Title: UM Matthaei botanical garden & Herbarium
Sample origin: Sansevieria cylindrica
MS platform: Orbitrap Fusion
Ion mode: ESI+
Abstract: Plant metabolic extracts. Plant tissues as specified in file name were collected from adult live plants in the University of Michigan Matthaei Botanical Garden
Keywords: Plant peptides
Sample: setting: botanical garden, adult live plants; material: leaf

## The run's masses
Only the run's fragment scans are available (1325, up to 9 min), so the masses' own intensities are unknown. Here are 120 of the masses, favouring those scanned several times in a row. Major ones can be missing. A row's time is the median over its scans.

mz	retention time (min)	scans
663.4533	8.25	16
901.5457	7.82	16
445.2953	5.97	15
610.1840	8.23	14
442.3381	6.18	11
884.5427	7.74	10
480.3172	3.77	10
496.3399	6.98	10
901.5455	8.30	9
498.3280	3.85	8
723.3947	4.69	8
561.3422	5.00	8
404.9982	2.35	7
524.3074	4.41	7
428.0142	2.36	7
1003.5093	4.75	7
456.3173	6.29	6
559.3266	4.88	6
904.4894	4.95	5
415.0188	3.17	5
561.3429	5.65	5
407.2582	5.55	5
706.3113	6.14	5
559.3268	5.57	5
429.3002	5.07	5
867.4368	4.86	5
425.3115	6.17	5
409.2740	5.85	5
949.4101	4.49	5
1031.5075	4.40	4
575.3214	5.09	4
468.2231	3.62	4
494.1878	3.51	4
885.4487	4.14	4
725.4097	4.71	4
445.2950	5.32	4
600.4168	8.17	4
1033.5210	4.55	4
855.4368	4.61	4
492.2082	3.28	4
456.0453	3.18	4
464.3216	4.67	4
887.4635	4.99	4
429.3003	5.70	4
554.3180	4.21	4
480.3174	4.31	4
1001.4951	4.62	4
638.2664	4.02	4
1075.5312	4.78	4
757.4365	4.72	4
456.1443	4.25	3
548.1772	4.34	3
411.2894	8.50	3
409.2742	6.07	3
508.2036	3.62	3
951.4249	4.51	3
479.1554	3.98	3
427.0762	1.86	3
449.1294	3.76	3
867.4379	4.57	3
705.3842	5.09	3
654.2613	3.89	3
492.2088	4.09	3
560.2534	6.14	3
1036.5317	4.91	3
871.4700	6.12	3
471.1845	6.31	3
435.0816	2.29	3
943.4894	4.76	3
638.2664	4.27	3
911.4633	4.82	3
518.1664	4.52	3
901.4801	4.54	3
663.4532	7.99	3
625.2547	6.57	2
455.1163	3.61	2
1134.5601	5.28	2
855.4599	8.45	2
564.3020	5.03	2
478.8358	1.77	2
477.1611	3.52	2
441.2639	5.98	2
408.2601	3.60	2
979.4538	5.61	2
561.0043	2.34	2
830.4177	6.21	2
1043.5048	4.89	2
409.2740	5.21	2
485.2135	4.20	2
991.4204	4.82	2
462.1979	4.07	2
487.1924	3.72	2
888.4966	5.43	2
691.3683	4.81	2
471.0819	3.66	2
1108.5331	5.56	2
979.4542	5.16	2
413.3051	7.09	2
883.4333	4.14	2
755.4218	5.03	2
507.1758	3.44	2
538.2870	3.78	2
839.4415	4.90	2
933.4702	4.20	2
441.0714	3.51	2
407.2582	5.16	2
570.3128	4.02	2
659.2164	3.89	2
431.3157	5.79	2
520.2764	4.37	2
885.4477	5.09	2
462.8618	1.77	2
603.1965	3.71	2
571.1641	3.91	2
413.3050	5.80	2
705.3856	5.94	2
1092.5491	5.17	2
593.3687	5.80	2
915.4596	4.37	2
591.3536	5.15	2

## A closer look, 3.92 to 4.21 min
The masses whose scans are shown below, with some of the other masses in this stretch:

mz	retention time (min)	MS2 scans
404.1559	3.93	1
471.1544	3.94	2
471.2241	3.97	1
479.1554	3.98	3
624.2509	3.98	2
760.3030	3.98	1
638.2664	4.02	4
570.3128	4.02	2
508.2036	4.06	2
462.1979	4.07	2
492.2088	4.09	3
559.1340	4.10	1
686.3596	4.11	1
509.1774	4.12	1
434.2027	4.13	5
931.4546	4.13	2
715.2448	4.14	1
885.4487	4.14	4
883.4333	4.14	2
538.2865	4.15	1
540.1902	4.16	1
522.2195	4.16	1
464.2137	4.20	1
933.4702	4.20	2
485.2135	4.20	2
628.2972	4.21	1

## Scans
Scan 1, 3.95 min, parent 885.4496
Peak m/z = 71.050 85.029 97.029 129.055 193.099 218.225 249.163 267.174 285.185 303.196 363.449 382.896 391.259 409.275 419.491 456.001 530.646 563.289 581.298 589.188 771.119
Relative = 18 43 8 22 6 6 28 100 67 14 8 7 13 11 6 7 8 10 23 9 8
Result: Ion formula probably C44H69O18+. Confidence 0.79. Likely class: Steroids and steroid derivatives.
Peak formulas, by exact mass:
  m/z 581.298 C30H45O11+
  m/z 563.289 C23H47O15+
  m/z 409.275 C27H37O3+
  m/z 303.196 C19H27O3+
  m/z 285.185 C19H25O2+
  m/z 267.174 C19H23O+
  m/z 249.163 C19H21+
  m/z 129.055 C6H9O3+
  m/z 97.029 C5H5O2+
  m/z 85.029 C4H5O2+
  m/z 71.050 C4H7O+

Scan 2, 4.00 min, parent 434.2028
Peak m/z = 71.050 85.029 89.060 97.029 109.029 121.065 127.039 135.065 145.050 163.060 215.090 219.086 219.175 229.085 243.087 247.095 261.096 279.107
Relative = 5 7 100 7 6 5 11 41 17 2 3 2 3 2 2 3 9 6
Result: Likely formula C19H28O10 ([M+NH4]+, ion C19H32NO10+). Confidence 0.99. Likely class: Organooxygen compounds.
Ranked candidates for C19H28O10 [M+NH4]+:
  12% CC(O)C(C)(O)C(=O)OCC1OC(OCCc2ccc(O)cc2)C(O)C(O)C1O (in silico)
  88% not listed
Peak formulas, by exact mass:
  m/z 279.107 C11H19O8+
  m/z 261.096 C11H17O7+
  m/z 145.050 C6H9O4+
  m/z 135.065 C5H11O4+
  m/z 127.039 C6H7O3+
  m/z 121.065 C8H9O+
  m/z 109.029 C6H5O2+
  m/z 97.029 C5H5O2+
  m/z 89.060 C4H9O2+
  m/z 85.029 C4H5O2+
  m/z 71.050 C4H7O+

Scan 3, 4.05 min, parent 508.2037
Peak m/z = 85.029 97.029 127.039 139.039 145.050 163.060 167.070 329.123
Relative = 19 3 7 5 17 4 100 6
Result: Level 3: related to the [M+NH4]+ ion of Orcinol gentiobioside, Cc1cc(O)cc(OC2OC(COC3OC(CO)C(O)C(O)C3O)C(O)C(O)C2O)c1, with +C2H2O (+42.0106 Da). 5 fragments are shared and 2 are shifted. So [M+NH4]+ of C21H30O13. The link is tentative.
Peak formulas, by exact mass:
  m/z 329.123 C15H21O8+
  m/z 167.070 C9H11O3+
  m/z 163.060 C6H11O5+
  m/z 145.050 C6H9O4+
  m/z 127.039 C6H7O3+
  m/z 85.029 C4H5O2+

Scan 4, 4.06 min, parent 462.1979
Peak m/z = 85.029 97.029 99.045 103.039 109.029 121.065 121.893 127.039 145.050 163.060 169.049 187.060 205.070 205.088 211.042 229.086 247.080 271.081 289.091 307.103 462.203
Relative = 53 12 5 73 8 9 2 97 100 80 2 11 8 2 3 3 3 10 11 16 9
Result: Likely formula C20H28O11 ([M+NH4]+, ion C20H32NO11+). Confidence 1.00. Likely class: Saccharolipids.
Ranked candidates for C20H28O11 [M+NH4]+:
  19% CC(O)(CC(=O)O)CC(=O)OCC1OC(OCCc2ccc(O)cc2)C(O)C(O)C1O (in silico)
  81% not listed
Peak formulas, by exact mass:
  m/z 307.103 C12H19O9+
  m/z 289.091 C12H17O8+
  m/z 271.081 C12H15O7+
  m/z 205.070 C8H13O6+
  m/z 187.060 C8H11O5+
  m/z 163.060 C6H11O5+
  m/z 145.050 C6H9O4+
  m/z 127.039 C6H7O3+
  m/z 121.065 C8H9O+
  m/z 109.029 C6H5O2+
  m/z 103.039 C4H7O3+
  m/z 99.045 C5H7O2+
  m/z 97.029 C5H5O2+
  m/z 85.029 C4H5O2+

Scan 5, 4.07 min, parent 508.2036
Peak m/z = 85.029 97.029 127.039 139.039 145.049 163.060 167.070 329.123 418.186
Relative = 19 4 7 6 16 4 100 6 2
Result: Tentatively Tectoruside, COc1cc(C(C)=O)ccc1OC1OC(COC2OC(CO)C(O)C(O)C2O)C(O)C(O)C1O or a related isomer (C21H30O13, [M+NH4]+). Confidence 0.50. Likely class: Organooxygen compounds.
Ranked candidates for C21H30O13 [M+NH4]+:
  13% Tectoruside, COc1cc(C(C)=O)ccc1OC1OC(COC2OC(CO)C(O)C(O)C2O)C(O)C(O)C1O
  4% COc1cc(CO)cc(OC)c1OC1OC(COC(=O)CC(C)(O)CC(=O)O)C(O)C(O)C1O (in silico)
  83% not listed
Peak formulas, by exact mass:
  m/z 329.123 C15H21O8+
  m/z 167.070 C9H11O3+
  m/z 163.060 C6H11O5+
  m/z 145.049 C6H9O4+
  m/z 139.039 C7H7O3+
  m/z 127.039 C6H7O3+
  m/z 97.029 C5H5O2+
  m/z 85.029 C4H5O2+

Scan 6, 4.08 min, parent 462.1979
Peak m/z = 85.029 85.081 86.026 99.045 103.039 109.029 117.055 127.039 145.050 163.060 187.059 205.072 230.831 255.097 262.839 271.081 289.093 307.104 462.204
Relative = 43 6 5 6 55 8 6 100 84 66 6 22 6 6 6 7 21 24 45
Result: Likely formula C20H28O11 ([M+NH4]+, ion C20H32NO11+). Confidence 0.98. Likely class: Saccharolipids.
Ranked candidates for C20H28O11 [M+NH4]+:
  19% CC(O)(CC(=O)O)CC(=O)OCC1OC(OCCc2ccc(O)cc2)C(O)C(O)C1O (in silico)
  81% not listed
Peak formulas, by exact mass:
  m/z 307.104 C12H19O9+
  m/z 289.093 C12H17O8+
  m/z 271.081 C12H15O7+
  m/z 205.072 C8H13O6+
  m/z 187.059 C8H11O5+
  m/z 163.060 C6H11O5+
  m/z 145.050 C6H9O4+
  m/z 127.039 C6H7O3+
  m/z 117.055 C5H9O3+
  m/z 109.029 C6H5O2+
  m/z 103.039 C4H7O3+
  m/z 99.045 C5H7O2+
  m/z 85.029 C4H5O2+

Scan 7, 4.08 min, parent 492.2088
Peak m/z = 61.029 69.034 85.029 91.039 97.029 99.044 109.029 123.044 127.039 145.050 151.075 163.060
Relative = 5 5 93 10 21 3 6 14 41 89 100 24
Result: [M+NH4]+ of C21H30O12; probably C=CCc1ccc(OC2OC(COC3OC(CO)C(O)C(O)C3O)C(O)C(O)C2O)c(O)c1 or a near isomer. Confidence 0.82. Likely class: Organooxygen compounds.
Peak formulas, by exact mass:
  m/z 163.060 C6H11O5+
  m/z 151.075 C9H11O2+
  m/z 145.050 C6H9O4+
  m/z 127.039 C6H7O3+
  m/z 123.044 C7H7O2+
  m/z 109.029 C6H5O2+
  m/z 97.029 C5H5O2+
  m/z 91.039 C3H7O3+
  m/z 85.029 C4H5O2+
  m/z 69.034 C4H5O+
  m/z 61.029 C2H5O2+

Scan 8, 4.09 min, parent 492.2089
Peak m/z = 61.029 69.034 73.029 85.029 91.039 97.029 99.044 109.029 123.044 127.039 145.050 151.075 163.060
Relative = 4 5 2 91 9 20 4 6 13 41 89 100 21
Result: [M+NH4]+ of C21H30O12; probably C=CCc1ccc(OC2OC(COC3OC(CO)C(O)C(O)C3O)C(O)C(O)C2O)c(O)c1 or a near isomer. Confidence 0.82. Likely class: Organooxygen compounds.
Peak formulas, by exact mass:
  m/z 163.060 C6H11O5+
  m/z 151.075 C9H11O2+
  m/z 145.050 C6H9O4+
  m/z 127.039 C6H7O3+
  m/z 123.044 C7H7O2+
  m/z 109.029 C6H5O2+
  m/z 97.029 C5H5O2+
  m/z 91.039 C3H7O3+
  m/z 85.029 C4H5O2+
  m/z 69.034 C4H5O+

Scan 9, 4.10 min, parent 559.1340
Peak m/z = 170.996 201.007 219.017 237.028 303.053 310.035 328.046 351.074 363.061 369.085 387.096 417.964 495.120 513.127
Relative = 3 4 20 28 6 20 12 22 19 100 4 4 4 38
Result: Ion formula probably C25H26NaO13+. What was isolated is the M+2 isotope of that ion.

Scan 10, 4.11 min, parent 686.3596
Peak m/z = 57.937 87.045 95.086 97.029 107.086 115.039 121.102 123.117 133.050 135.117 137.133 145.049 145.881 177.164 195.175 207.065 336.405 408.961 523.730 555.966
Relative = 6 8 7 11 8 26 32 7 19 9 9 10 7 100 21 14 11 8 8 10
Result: Likely formula C30H52O16 ([M+NH4]+, ion C30H56NO16+). Confidence 0.97.
Peak formulas, by exact mass:
  m/z 207.065 C11H11O4+
  m/z 195.175 C13H23O+
  m/z 177.164 C13H21+
  m/z 145.049 C6H9O4+
  m/z 137.133 C10H17+
  m/z 135.117 C10H15+
  m/z 133.050 C5H9O4+
  m/z 123.117 C9H15+
  m/z 121.102 C9H13+
  m/z 115.039 C5H7O3+
  m/z 107.086 C8H11+
  m/z 97.029 C5H5O2+
  m/z 95.086 C7H11+
  m/z 87.045 C4H7O2+

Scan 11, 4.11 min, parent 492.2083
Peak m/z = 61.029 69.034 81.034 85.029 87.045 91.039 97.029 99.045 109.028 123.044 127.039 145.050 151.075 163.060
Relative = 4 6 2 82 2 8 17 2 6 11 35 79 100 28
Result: [M+NH4]+ of C21H30O12; probably C=CCc1ccc(OC2OC(COC3OC(CO)C(O)C(O)C3O)C(O)C(O)C2O)c(O)c1 or a near isomer. Confidence 0.82. Likely class: Organooxygen compounds.
Peak formulas, by exact mass:
  m/z 163.060 C6H11O5+
  m/z 151.075 C9H11O2+
  m/z 145.050 C6H9O4+
  m/z 127.039 C6H7O3+
  m/z 123.044 C7H7O2+
  m/z 109.028 C6H5O2+
  m/z 97.029 C5H5O2+
  m/z 91.039 C3H7O3+
  m/z 85.029 C4H5O2+
  m/z 69.034 C4H5O+

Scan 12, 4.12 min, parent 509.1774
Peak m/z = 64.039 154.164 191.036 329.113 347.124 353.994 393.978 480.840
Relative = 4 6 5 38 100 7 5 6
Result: Precursor loses C6H10O5 to 347.124, C6H12O6 to 329.113. Formula candidates: C23H29N2O11+ 0.10. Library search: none.

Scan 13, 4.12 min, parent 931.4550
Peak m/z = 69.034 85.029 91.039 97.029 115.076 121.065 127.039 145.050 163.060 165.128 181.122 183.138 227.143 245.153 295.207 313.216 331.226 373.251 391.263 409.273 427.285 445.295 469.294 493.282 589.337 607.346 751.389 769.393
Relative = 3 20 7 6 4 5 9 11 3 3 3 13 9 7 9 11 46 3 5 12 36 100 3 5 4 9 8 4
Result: Likely formula C45H70O20 ([M+H]+, ion C45H71O20+). Confidence 0.82. Likely class: Steroids and steroid derivatives.
Peak formulas, by exact mass:
  m/z 751.389 C39H59O14+
  m/z 607.346 C33H51O10+
  m/z 589.337 C33H49O9+
  m/z 493.282 C27H41O8+
  m/z 445.295 C27H41O5+
  m/z 427.285 C27H39O4+
  m/z 409.273 C27H37O3+
  m/z 391.263 C27H35O2+
  m/z 331.226 C21H31O3+
  m/z 313.216 C21H29O2+
  m/z 295.207 C21H27O+
  m/z 245.153 C16H21O2+
  m/z 227.143 C16H19O+
  m/z 183.138 C11H19O2+
  m/z 145.050 C6H9O4+
  m/z 127.039 C6H7O3+
  m/z 121.065 C8H9O+
  m/z 115.076 C6H11O2+
  m/z 97.029 C5H5O2+
  m/z 91.039 C3H7O3+
  m/z 85.029 C4H5O2+

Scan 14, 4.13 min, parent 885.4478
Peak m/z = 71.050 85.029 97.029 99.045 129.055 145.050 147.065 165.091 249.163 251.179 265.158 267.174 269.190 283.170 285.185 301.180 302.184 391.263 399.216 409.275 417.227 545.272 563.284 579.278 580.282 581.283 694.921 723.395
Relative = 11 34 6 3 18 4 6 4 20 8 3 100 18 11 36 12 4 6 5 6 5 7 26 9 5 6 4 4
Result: Ion formula probably C44H69O18+. Confidence 0.83. Likely class: Steroids and steroid derivatives.
Peak formulas, by exact mass:
  m/z 723.395 C38H59O13+
  m/z 581.283 C26H45O14+
  m/z 579.278 C30H43O11+
  m/z 563.284 C30H43O10+
  m/z 545.272 C30H41O9+
  m/z 417.227 C24H33O6+
  m/z 409.275 C27H37O3+
  m/z 399.216 C24H31O5+
  m/z 391.263 C27H35O2+
  m/z 301.180 C19H25O3+
  m/z 285.185 C19H25O2+
  m/z 283.170 C19H23O2+
  m/z 269.190 C19H25O+
  m/z 267.174 C19H23O+
  m/z 251.179 C19H23+
  m/z 249.163 C19H21+
  m/z 147.065 C6H11O4+
  m/z 145.050 C6H9O4+
  m/z 129.055 C6H9O3+
  m/z 97.029 C5H5O2+
  m/z 85.029 C4H5O2+
  m/z 71.050 C4H7O+

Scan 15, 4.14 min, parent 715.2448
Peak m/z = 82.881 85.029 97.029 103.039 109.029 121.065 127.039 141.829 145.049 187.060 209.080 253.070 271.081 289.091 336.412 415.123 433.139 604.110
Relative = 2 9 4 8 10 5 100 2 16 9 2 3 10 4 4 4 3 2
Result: Ion formula probably C32H43O18+. Confidence 0.80.
Peak formulas, by exact mass:
  m/z 289.091 C12H17O8+
  m/z 271.081 C12H15O7+
  m/z 187.060 C8H11O5+
  m/z 145.049 C6H9O4+
  m/z 127.039 C6H7O3+
  m/z 121.065 C8H9O+
  m/z 109.029 C6H5O2+
  m/z 103.039 C4H7O3+
  m/z 97.029 C5H5O2+
  m/z 85.029 C4H5O2+

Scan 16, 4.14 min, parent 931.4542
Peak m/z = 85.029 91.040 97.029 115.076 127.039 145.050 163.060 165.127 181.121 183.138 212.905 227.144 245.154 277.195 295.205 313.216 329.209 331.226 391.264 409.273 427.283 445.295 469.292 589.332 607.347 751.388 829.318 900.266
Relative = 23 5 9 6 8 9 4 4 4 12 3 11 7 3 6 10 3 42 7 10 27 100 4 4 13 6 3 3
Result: Likely formula C45H70O20 ([M+H]+, ion C45H71O20+). Confidence 0.81. Likely class: Steroids and steroid derivatives.
Peak formulas, by exact mass:
  m/z 751.388 C39H59O14+
  m/z 607.347 C33H51O10+
  m/z 445.295 C27H41O5+
  m/z 427.283 C27H39O4+
  m/z 409.273 C27H37O3+
  m/z 391.264 C27H35O2+
  m/z 331.226 C21H31O3+
  m/z 313.216 C21H29O2+
  m/z 295.205 C21H27O+
  m/z 245.154 C16H21O2+
  m/z 227.144 C16H19O+
  m/z 183.138 C11H19O2+
  m/z 165.127 C11H17O+
  m/z 145.050 C6H9O4+
  m/z 127.039 C6H7O3+
  m/z 115.076 C6H11O2+
  m/z 97.029 C5H5O2+
  m/z 91.040 C3H7O3+
  m/z 85.029 C4H5O2+

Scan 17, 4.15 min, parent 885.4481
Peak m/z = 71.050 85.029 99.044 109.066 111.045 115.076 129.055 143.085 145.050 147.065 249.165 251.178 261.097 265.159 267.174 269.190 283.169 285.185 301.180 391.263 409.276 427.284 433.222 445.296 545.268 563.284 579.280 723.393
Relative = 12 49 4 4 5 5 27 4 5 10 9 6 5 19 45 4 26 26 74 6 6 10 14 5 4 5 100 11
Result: Likely formula C44H68O18 ([M+H]+, ion C44H69O18+). Confidence 0.73. Likely class: Steroids and steroid derivatives.
Peak formulas, by exact mass:
  m/z 723.393 C38H59O13+
  m/z 579.280 C30H43O11+
  m/z 563.284 C30H43O10+
  m/z 445.296 C27H41O5+
  m/z 433.222 C24H33O7+
  m/z 427.284 C27H39O4+
  m/z 391.263 C27H35O2+
  m/z 301.180 C19H25O3+
  m/z 285.185 C19H25O2+
  m/z 283.169 C19H23O2+
  m/z 269.190 C19H25O+
  m/z 267.174 C19H23O+
  m/z 265.159 C19H21O+
  m/z 261.097 C11H17O7+
  m/z 249.165 C19H21+
  m/z 147.065 C6H11O4+
  m/z 145.050 C6H9O4+
  m/z 143.085 C11H11+
  m/z 129.055 C6H9O3+
  m/z 115.076 C6H11O2+
  m/z 111.045 C6H7O2+
  m/z 109.066 C7H9O+
  m/z 99.044 C5H7O2+
  m/z 85.029 C4H5O2+
  m/z 71.050 C4H7O+

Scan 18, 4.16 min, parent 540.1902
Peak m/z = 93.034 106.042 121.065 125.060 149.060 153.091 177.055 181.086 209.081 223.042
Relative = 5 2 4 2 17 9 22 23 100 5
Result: By mass alone: 93.034 C6H5O+. Formula candidates: C21H34NO15+ 0.24. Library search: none.

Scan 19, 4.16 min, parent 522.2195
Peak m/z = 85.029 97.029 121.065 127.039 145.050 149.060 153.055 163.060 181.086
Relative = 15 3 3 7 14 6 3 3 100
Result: Tentatively C=CCc1cc(OC)c(OC2OC(CO)C(O)C(O)C2O)c(OC2OC(CO)C(O)C(O)C2O)c1 or a related isomer (C22H32O13, [M+NH4]+). Confidence 0.51. Likely class: Organooxygen compounds.
Peak formulas, by exact mass:
  m/z 181.086 C10H13O3+
  m/z 149.060 C9H9O2+
  m/z 145.050 C6H9O4+
  m/z 127.039 C6H7O3+
  m/z 85.029 C4H5O2+

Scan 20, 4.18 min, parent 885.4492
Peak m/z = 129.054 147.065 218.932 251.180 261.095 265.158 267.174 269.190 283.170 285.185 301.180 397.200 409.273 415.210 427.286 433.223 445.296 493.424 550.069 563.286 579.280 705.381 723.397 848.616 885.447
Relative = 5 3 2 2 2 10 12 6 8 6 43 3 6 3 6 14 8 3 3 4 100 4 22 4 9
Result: Likely formula C44H68O18 ([M+H]+, ion C44H69O18+). Confidence 0.74. Likely class: Steroids and steroid derivatives.
Peak formulas, by exact mass:
  m/z 885.447 precursor
  m/z 723.397 C38H59O13+
  m/z 579.280 C30H43O11+
  m/z 563.286 C30H43O10+
  m/z 445.296 C27H41O5+
  m/z 433.223 C24H33O7+
  m/z 427.286 C27H39O4+
  m/z 409.273 C27H37O3+
  m/z 301.180 C19H25O3+
  m/z 285.185 C19H25O2+
  m/z 283.170 C19H23O2+
  m/z 269.190 C19H25O+
  m/z 267.174 C19H23O+
  m/z 265.158 C19H21O+
  m/z 129.054 C6H9O3+

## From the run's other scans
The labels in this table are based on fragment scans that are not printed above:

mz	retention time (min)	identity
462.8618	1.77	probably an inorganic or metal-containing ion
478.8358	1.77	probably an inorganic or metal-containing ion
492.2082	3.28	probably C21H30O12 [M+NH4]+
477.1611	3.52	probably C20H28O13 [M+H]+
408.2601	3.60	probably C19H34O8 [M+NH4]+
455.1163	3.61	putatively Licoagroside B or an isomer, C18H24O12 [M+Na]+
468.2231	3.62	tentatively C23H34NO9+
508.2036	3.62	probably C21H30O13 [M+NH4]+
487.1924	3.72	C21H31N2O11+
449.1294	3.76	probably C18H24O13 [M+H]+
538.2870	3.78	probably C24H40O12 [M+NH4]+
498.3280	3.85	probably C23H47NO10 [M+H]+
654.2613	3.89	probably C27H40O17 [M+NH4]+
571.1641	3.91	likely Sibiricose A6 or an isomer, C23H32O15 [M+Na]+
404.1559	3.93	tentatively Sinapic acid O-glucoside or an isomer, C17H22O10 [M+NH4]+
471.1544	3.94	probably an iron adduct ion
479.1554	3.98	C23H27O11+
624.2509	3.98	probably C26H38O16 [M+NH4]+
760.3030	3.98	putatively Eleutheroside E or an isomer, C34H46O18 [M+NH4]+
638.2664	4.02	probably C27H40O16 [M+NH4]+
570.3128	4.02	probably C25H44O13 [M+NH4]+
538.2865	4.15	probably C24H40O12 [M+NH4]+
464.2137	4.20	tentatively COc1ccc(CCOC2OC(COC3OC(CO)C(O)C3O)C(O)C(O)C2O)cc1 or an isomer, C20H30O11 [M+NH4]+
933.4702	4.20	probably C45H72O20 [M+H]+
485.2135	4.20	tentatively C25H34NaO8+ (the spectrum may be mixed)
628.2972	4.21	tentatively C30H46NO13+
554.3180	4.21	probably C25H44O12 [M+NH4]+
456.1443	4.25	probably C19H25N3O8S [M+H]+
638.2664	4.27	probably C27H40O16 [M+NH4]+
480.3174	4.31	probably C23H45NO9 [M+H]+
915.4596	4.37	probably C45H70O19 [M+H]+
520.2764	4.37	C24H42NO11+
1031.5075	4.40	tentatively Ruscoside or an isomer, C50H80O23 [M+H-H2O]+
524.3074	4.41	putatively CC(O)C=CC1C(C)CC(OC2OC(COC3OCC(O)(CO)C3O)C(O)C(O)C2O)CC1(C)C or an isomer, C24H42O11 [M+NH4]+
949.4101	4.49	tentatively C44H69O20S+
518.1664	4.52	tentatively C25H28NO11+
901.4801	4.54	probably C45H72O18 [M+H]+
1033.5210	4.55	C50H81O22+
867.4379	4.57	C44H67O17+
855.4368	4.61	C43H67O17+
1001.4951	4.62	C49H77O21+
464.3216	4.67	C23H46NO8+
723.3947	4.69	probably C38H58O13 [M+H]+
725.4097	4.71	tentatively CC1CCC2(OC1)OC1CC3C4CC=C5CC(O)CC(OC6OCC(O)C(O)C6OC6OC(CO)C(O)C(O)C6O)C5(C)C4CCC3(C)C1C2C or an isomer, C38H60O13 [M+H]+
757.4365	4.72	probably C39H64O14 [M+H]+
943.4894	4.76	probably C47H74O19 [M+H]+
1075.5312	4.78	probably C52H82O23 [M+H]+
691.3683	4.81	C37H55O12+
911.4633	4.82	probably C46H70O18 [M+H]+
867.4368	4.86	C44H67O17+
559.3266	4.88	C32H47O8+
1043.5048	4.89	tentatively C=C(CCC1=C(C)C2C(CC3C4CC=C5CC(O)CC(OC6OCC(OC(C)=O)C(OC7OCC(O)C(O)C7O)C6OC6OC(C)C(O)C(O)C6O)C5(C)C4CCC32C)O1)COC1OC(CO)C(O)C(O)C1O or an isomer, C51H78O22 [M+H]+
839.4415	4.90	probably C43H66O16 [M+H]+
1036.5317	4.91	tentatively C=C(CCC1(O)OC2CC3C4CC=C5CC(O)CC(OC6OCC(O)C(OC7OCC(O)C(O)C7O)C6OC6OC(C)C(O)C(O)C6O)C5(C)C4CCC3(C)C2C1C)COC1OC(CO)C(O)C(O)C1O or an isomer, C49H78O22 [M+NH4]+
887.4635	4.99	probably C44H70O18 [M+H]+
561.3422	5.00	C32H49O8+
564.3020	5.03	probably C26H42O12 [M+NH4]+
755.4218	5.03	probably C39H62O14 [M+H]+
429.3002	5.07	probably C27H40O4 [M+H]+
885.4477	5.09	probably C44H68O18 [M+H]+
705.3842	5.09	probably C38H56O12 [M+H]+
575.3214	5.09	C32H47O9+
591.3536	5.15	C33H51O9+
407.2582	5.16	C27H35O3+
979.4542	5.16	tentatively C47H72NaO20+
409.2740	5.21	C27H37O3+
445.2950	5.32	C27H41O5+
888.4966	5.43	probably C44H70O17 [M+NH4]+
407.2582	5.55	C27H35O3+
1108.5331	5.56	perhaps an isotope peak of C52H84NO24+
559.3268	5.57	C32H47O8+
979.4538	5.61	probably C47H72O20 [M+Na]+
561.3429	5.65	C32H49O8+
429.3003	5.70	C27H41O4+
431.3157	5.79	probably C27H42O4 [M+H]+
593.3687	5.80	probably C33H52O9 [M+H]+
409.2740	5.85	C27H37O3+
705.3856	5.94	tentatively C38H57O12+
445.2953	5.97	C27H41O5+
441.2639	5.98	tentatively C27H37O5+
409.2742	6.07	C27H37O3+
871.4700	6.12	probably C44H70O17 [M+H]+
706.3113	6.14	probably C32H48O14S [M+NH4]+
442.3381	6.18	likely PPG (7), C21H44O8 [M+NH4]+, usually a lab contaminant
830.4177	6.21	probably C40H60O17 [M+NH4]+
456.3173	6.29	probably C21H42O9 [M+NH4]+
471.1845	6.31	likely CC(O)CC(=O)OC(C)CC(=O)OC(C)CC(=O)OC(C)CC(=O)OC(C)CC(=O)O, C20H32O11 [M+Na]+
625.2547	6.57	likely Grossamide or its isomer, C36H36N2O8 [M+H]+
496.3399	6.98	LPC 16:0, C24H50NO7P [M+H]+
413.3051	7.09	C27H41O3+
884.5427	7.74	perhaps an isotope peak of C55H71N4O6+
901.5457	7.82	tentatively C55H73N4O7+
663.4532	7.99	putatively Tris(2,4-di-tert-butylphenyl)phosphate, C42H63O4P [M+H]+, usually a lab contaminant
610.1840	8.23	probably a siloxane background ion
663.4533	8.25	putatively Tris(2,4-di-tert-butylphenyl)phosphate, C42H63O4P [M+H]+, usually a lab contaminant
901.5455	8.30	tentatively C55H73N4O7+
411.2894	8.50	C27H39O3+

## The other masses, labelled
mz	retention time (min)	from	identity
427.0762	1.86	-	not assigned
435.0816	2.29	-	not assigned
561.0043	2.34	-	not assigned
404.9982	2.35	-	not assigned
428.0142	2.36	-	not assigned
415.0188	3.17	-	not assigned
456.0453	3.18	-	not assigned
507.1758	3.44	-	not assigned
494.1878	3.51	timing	probably [M+NH4]+ of the molecule that gives 477.1611 (C20H28O13)
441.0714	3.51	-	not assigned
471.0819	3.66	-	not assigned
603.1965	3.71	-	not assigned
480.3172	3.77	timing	probably [M+H-H2O]+ of the molecule that gives 498.3280 (C23H47NO10)
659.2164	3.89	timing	probably [M+Na]+ of the molecule that gives 654.2613 (C27H40O17)
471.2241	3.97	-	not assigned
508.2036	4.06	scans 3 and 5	tentatively Tectoruside or an isomer, C21H30O13 [M+NH4]+
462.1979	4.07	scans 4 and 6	probably C20H28O11 [M+NH4]+
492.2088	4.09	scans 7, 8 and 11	likely C=CCc1ccc(OC2OC(COC3OC(CO)C(O)C(O)C3O)C(O)C(O)C2O)c(O)c1 or an isomer, C21H30O12 [M+NH4]+
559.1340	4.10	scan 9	perhaps an isotope peak of C25H26NaO13+
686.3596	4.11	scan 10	probably C30H52O16 [M+NH4]+
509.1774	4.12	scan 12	not assigned
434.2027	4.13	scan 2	probably C19H28O10 [M+NH4]+
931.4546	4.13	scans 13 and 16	probably C45H70O20 [M+H]+
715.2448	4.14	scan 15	tentatively C32H43O18+
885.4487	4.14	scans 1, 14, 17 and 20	probably C44H68O18 [M+H]+
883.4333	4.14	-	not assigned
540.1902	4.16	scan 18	not assigned
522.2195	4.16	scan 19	tentatively C=CCc1cc(OC)c(OC2OC(CO)C(O)C(O)C2O)c(OC2OC(CO)C(O)C(O)C2O)c1 or an isomer, C22H32O13 [M+NH4]+
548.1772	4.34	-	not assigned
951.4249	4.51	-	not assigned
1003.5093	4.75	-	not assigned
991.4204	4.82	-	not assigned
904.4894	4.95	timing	probably [M+NH4]+ of the molecule that gives 887.4635 (C44H70O18)
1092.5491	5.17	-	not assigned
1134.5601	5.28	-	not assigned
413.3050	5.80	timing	probably [M+H-H2O]+ of the molecule that gives 431.3157 (C27H42O4)
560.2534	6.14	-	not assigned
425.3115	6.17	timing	probably [M+H]+ of the molecule that gives 442.3381 (likely PPG (7)), usually a lab contaminant
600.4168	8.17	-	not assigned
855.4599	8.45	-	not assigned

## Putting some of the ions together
- At 3.52 min, 2 masses probably come from one molecule, C20H28O13: 477.1611 [M+H]+ and 494.1878 [M+NH4]+.
- At 3.85 min, 2 masses probably come from one molecule, C23H47NO10: 498.3280 [M+H]+ and 480.3172 [M+H-H2O]+.
- At 3.89 min, 2 masses probably come from one molecule, C27H40O17: 654.2613 [M+NH4]+ and 659.2164 [M+Na]+.
- At 4.99 min, 2 masses probably come from one molecule, C44H70O18: 887.4635 [M+H]+ and 904.4894 [M+NH4]+.
- At 5.79 min, 2 masses probably come from one molecule, C27H42O4: 431.3157 [M+H]+ and 413.3050 [M+H-H2O]+.
- At 6.18 min, 2 masses probably come from one molecule, likely PPG (7) (C21H44O8), usually a lab contaminant: 442.3381 [M+NH4]+ and 425.3115 [M+H]+.